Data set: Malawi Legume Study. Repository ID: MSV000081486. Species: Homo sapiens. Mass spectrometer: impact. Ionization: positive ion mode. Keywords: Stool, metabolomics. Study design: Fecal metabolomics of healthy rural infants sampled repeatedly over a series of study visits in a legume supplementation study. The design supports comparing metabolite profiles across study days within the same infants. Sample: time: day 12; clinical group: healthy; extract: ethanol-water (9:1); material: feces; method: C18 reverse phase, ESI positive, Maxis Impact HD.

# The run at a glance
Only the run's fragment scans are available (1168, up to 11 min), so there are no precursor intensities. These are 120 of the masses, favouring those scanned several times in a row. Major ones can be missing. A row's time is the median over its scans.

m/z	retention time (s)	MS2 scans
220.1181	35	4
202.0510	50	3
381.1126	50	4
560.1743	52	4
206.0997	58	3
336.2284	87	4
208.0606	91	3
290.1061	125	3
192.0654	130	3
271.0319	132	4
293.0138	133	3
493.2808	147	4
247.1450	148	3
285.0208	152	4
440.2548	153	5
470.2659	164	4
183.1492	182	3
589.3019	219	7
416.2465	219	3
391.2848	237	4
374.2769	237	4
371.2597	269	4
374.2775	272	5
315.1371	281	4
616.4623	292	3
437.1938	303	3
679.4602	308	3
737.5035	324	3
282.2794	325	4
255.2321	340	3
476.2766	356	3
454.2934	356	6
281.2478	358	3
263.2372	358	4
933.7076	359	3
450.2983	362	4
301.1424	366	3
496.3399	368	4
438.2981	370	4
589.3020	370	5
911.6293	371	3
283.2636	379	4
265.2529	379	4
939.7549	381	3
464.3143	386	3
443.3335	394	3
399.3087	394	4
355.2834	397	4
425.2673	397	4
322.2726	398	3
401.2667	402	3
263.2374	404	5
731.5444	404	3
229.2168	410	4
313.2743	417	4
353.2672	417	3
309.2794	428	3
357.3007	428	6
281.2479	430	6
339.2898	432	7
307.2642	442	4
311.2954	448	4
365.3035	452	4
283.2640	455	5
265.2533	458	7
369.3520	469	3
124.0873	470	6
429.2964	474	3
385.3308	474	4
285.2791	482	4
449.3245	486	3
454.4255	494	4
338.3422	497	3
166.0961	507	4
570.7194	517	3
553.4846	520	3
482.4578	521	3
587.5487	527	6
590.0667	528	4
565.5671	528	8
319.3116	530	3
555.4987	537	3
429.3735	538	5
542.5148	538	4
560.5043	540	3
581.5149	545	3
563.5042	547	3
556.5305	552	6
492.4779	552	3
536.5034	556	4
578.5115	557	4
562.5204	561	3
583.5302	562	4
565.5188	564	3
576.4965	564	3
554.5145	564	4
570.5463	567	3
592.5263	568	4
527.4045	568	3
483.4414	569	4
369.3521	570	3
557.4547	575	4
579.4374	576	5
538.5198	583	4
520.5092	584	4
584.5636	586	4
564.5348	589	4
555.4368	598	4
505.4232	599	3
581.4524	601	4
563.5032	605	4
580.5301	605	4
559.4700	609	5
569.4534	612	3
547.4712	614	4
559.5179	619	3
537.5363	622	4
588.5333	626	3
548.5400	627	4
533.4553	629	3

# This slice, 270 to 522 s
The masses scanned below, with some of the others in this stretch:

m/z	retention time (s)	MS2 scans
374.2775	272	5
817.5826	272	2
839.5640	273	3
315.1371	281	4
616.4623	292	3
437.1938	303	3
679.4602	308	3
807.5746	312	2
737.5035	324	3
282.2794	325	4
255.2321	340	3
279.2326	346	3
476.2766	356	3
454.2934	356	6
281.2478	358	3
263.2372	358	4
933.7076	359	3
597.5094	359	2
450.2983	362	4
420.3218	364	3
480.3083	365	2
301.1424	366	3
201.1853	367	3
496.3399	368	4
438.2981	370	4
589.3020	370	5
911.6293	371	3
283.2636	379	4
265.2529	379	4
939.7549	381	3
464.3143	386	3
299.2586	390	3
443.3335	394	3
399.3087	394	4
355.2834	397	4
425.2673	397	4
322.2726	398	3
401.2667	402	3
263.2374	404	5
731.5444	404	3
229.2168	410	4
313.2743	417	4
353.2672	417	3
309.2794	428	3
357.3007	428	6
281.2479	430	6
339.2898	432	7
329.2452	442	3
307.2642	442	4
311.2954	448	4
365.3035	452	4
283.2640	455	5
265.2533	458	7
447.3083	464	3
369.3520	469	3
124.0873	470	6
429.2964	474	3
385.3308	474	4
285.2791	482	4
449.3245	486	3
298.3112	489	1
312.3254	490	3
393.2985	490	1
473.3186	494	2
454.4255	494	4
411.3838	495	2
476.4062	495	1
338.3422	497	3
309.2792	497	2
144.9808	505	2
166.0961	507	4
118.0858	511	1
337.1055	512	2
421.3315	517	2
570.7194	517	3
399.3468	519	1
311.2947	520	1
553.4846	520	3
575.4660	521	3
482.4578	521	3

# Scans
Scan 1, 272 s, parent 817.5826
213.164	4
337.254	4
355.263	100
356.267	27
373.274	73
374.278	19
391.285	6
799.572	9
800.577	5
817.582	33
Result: Ion formula C48H81O10+; adduct and structure open. (p = 1.00). Class: Steroids and steroid derivatives.
Fragment ions: 817.582: C48H81O10+ precursor; 799.572: C48H79O9+; 373.274: C24H37O3+; 355.263: C24H35O2+; 337.254: C24H33O+; 213.164: C16H21+

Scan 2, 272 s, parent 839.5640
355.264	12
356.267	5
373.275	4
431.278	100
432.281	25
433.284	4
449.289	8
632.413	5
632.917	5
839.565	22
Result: Ion formula C48H80NaO10+; adduct and structure open. (p = 1.00).
Fragment ions: 839.565: C48H80NaO10+ precursor; 449.289: C26H41O6+; 373.275: C24H37O3+; 355.264: C24H35O2+

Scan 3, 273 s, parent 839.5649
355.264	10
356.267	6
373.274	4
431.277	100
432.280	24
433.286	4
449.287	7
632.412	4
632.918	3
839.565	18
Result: Ion formula C48H80NaO10+; adduct and structure open. (p = 1.00).
Fragment ions: 839.565: C48H80NaO10+ precursor; 355.264: C24H35O2+

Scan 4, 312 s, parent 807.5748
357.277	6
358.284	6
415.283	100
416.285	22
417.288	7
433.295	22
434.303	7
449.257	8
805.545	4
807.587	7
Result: Ion formula C48H80NaO8+; adduct and structure open. (p = 1.00).
Fragment ions: 433.295: C26H41O5+

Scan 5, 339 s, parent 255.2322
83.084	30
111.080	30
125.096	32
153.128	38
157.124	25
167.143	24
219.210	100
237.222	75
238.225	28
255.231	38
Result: Ion formula C16H31O2+; adduct and structure open. (p = 1.00).
Fragment ions: 255.231: C16H31O2+ precursor; 219.210: C16H27+; 167.143: C11H19O+; 153.128: C10H17O+; 125.096: C8H13O+; 111.080: C7H11O+

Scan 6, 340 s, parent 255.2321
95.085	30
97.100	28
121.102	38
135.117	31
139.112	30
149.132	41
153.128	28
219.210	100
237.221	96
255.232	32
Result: Ion formula C16H31O2+; adduct and structure open. (p = 1.00).
Fragment ions: 255.232: C16H31O2+ precursor; 237.221: C16H29O+; 219.210: C16H27+; 153.128: C10H17O+; 139.112: C9H15O+; 135.117: C10H15+; 121.102: C9H13+; 97.100: C7H13+; 95.085: C7H11+

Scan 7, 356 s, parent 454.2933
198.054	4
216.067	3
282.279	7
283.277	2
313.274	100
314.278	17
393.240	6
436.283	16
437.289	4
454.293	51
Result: Fragments are those of a lysophosphatidylethanolamine. Mass fits LPE 16:0, C21H44NO7P, as [M+H]+.
Fragment ions: 454.293: C21H45NO7P+ precursor; 393.240: C19H38O6P+; 313.274: C19H37O3+; 282.279: C18H36NO+

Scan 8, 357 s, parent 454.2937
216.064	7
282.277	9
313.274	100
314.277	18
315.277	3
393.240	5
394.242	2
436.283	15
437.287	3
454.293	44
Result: lysophosphatidylethanolamine; LPE 16:0; C21H44NO7P; [M+H]+. The spectrum gives chain length, not branching or attachment site.
Fragment ions: 454.293: C21H45NO7P+ precursor; 436.283: C21H43NO6P+; 393.240: C19H38O6P+; 313.274: C19H37O3+

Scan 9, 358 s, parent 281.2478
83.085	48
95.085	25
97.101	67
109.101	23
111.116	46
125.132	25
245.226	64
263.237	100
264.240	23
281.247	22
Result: Ion formula C18H33O2+; adduct and structure open. (p = 1.00).
Fragment ions: 281.247: C18H33O2+ precursor; 263.237: C18H31O+; 245.226: C18H29+; 125.132: C9H17+; 111.116: C8H15+; 109.101: C8H13+; 97.101: C7H13+; 95.085: C7H11+; 83.085: C6H11+

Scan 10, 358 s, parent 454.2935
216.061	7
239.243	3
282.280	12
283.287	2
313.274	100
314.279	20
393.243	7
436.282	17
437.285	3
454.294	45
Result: Fragments are those of a lysophosphatidylethanolamine. Mass fits LPE 16:0, C21H44NO7P, as [M+H]+. The spectrum gives chain length, not branching or attachment site.
Fragment ions: 454.294: C21H45NO7P+ precursor; 436.282: C21H43NO6P+; 313.274: C19H37O3+

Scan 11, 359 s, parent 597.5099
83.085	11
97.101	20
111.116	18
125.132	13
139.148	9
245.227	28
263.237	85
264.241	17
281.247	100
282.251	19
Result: Ion formula C36H69O6+; adduct and structure open. (p = 0.99).
Fragment ions: 281.247: C18H33O2+; 263.237: C18H31O+; 245.227: C18H29+; 139.148: C10H19+; 125.132: C9H17+; 111.116: C8H15+; 97.101: C7H13+; 83.085: C6H11+

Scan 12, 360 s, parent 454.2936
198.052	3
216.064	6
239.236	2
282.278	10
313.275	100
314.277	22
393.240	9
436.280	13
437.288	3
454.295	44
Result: Lipid: LPE 16:0 (C21H44NO7P, [M+H]+).
Fragment ions: 454.295: C21H45NO7P+ precursor; 436.280: C21H43NO6P+; 393.240: C19H38O6P+; 282.278: C18H36NO+

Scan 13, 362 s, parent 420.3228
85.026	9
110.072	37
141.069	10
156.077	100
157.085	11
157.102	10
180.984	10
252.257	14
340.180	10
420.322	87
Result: C24H42N3O3+; most likely C24H41N3O3 as [M+H]+. No structure assigned. (p = 0.92).
Fragment ions: 420.322: C24H42N3O3+ precursor; 157.102: C12H13+; 157.085: C8H13O3+; 156.077: C6H10N3O2+; 141.069: C11H9+; 110.072: C5H8N3+

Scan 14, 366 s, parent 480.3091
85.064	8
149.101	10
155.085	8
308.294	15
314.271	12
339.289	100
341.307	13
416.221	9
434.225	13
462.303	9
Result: Level 3: LPE 18:1 | C23H46NO7P | [M+H]+. Double-bond position and branching are not determined.
Fragment ions: 339.289: C21H39O3+; 308.294: C20H38NO+; 155.085: C12H11+; 85.064: C5H9O+

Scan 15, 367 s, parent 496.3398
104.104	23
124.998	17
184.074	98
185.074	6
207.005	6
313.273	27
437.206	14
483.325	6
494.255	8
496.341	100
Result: Ion formula C24H51NO7P+; adduct and structure open. (p = 1.00).
Fragment ions: 496.341: C24H51NO7P+ precursor; 313.273: C19H37O3+; 207.005: C6H8O6P+; 184.074: C5H15NO4P+

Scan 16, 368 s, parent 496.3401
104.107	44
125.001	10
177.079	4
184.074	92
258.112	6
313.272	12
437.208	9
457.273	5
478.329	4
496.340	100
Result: Level 3: LPC 16:0 | C24H50NO7P | [M+H]+. The spectrum gives chain length, not branching or attachment site.
Fragment ions: 496.340: C24H51NO7P+ precursor; 478.329: C24H49NO6P+; 313.272: C19H37O3+; 184.074: C5H15NO4P+; 104.107: C5H14NO+

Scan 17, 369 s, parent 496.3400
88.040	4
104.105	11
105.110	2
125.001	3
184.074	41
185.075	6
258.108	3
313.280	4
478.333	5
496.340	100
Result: [M+H]+ of LPC 16:0, C24H50NO7P (rule-based lipid annotation). Branching and the place of the chain on the backbone are not determined.
Fragment ions: 496.340: C24H51NO7P+ precursor; 184.074: C5H15NO4P+

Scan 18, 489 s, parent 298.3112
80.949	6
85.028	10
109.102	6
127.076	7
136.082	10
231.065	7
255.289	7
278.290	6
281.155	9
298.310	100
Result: Tentative composition C19H40NO+. A better scan would help confirm this.

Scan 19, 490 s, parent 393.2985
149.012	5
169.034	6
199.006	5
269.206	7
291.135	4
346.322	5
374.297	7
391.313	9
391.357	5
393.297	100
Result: Tentative composition C24H41O4+. A better scan would help confirm this.

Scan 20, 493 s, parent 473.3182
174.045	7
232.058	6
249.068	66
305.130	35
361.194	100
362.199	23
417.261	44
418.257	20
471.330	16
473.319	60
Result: Tentative composition C29H46O3P+. A better scan would help confirm this.

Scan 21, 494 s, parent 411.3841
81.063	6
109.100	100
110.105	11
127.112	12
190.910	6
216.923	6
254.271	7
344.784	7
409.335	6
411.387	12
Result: Tentative composition C26H51O3+. (p = 0.75).
Ranked candidates for C26H50O3 [M+H]+: 6-(oxiran-2-yl)hexyl octadecanoate, CCCCCCCCCCCCCCCCCC(=O)OCCCCCCC1CO1, p=8%; 4-(oxolan-2-yl)butan-2-yl octadecanoate, CCCCCCCCCCCCCCCCCC(=O)OC(C)CCC1CCCO1, p=4%; not listed, p=88%
Fragment ions: 411.387: C26H51O3+ precursor; 127.112: C8H15O+; 109.100: C8H13+

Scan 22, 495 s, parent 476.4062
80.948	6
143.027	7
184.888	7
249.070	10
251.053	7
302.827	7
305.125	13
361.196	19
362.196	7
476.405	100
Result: Tentative composition C28H55NNaO3+. Another ion of the same compound would help confirm this.

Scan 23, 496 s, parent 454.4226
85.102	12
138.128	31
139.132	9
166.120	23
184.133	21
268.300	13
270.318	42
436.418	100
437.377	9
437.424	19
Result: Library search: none. Formula: undetermined. Low-mass fragments fit 138.128 C9H16N+.

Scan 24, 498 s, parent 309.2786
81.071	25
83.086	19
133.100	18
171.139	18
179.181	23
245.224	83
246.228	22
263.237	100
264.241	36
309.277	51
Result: Ion formula C20H37O2+; adduct and structure open. A better scan would help confirm this.

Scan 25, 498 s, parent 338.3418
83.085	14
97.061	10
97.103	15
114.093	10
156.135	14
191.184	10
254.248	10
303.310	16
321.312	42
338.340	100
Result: Ion formula C22H44NO+; adduct and structure open.

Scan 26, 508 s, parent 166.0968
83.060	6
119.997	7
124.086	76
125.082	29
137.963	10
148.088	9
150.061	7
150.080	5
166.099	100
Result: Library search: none. Formula: undetermined. Precursor loses C2H2O to 124.086. Low-mass fragments fit 124.086 C6H10N3+, 83.060 C4H7N2+.

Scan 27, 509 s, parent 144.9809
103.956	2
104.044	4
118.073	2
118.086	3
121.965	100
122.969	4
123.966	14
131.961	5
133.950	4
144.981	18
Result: Reads as inorganic or metal-containing ion. (p = 0.80)

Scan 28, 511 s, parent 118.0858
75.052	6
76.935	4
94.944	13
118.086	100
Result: Tentative composition C5H12NO2+. A better scan would help confirm this.

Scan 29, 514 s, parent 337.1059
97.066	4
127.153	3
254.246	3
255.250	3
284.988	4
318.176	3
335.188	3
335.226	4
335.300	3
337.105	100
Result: Tentative composition C18H18NaO5+. A better scan would help confirm this.

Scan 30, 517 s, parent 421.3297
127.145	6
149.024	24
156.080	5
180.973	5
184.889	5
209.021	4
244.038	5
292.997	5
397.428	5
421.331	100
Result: Tentative composition C26H45O4+. A better scan would help confirm this.

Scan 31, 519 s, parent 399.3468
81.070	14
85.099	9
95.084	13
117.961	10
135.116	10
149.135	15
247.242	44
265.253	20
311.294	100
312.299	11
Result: C24H47O4+; most likely C24H46O4 as [M+H]+. No structure assigned. (p = 0.78).
Ranked candidates: Dilauroyl peroxide, CCCCCCCCCCCC(=O)OOC(=O)CCCCCCCCCCC as [M+H]+, p=25%; 2,2-bis(hydroxymethyl)butyl (Z)-octadec-9-enoate, CCCCCCCCC=CCCCCCCCC(=O)OCC(CC)(CO)CO as [M+H]+, p=11%; 2-[2-(2-hydroxyethoxy)ethoxy]ethyl 16-methylheptadecanoate, CC(C)CCCCCCCCCCCCCCC(=O)OCCOCCOCCO as [M+H-H2O]+, p=4%; 2,2-bis(hydroxymethyl)butyl (E)-octadec-2-enoate, CCCCCCCCCCCCCCCC=CC(=O)OCC(CC)(CO)CO as [M+H]+, p=4%; not listed, p=56%
Fragment ions: 311.294: C20H39O2+; 265.253: C18H33O+; 81.070: C6H9+

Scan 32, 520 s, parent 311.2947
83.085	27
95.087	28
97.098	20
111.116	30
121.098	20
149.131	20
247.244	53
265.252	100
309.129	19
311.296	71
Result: Likely the lipid FA 18:1 ethyl ester (C20H38O2, [M+H]+).

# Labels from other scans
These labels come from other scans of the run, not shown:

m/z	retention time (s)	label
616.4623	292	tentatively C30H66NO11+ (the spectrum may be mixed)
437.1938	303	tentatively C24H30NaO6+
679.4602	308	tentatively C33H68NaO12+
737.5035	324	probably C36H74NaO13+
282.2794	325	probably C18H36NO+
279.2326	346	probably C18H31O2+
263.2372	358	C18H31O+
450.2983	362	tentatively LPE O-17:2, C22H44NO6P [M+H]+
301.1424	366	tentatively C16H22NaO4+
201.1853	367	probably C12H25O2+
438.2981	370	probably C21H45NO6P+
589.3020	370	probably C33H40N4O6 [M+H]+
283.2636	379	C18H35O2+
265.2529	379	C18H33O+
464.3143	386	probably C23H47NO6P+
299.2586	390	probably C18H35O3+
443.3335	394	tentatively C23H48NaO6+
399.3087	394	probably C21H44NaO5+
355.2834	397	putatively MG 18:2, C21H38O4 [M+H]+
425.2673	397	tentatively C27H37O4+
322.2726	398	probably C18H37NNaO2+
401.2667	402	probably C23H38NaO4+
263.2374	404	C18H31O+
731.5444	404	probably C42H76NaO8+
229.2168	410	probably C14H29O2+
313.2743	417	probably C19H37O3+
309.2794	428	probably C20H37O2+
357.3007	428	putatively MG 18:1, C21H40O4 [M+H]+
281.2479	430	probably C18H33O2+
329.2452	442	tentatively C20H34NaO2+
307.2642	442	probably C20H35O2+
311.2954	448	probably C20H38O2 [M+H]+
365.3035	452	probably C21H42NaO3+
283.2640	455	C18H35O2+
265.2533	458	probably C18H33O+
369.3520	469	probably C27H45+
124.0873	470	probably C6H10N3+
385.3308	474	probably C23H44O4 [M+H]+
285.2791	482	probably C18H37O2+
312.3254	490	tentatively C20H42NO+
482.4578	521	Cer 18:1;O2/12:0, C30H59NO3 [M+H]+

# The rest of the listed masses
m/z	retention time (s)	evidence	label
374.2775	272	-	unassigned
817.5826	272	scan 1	C48H81O10+
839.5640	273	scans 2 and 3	C48H80NaO10+
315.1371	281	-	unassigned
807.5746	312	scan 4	C48H80NaO8+
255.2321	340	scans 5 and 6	C16H31O2+
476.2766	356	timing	probably [M+Na]+ of the molecule that gives 454.2934 (LPE 16:0)
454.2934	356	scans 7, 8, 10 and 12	LPE 16:0, C21H44NO7P [M+H]+
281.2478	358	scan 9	C18H33O2+
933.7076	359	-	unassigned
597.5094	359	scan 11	C36H69O6+
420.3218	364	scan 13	probably C24H41N3O3 [M+H]+
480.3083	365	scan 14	LPE 18:1, C23H46NO7P [M+H]+
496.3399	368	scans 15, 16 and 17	LPC 16:0, C24H50NO7P [M+H]+
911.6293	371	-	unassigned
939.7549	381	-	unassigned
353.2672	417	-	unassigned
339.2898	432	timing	probably [M+H-H2O]+ of the molecule that gives 357.3007 (putatively MG 18:1)
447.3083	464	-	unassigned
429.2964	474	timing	probably [M+2Na-H]+ of the molecule that gives 385.3308 (C23H44O4)
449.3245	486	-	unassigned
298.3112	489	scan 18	tentatively C19H40NO+
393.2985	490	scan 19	tentatively C24H41O4+
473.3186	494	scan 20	tentatively C29H46O3P+
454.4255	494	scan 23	unassigned
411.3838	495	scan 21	tentatively C26H51O3+
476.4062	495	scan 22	tentatively C28H55NNaO3+
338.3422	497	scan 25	probably C22H44NO+
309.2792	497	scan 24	probably C20H37O2+
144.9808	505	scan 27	probably an inorganic or metal-containing ion
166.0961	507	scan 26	unassigned
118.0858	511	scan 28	tentatively C5H12NO2+
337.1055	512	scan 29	tentatively C18H18NaO5+
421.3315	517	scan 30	tentatively C26H45O4+
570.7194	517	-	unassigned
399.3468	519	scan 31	probably C24H46O4 [M+H]+
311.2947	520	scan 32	likely FA 18:1 ethyl ester, C20H38O2 [M+H]+
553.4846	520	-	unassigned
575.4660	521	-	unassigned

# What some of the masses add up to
- At 356 s, 2 masses probably come from one molecule, LPE 16:0 (C21H44NO7P): 454.2934 [M+H]+ and 476.2766 [M+Na]+.
- At 428 s, 2 masses probably come from one molecule, putatively MG 18:1 (C21H40O4): 357.3007 [M+H]+ and 339.2898 [M+H-H2O]+.
- At 474 s, 2 masses probably come from one molecule, C23H44O4: 385.3308 [M+H]+ and 429.2964 [M+2Na-H]+.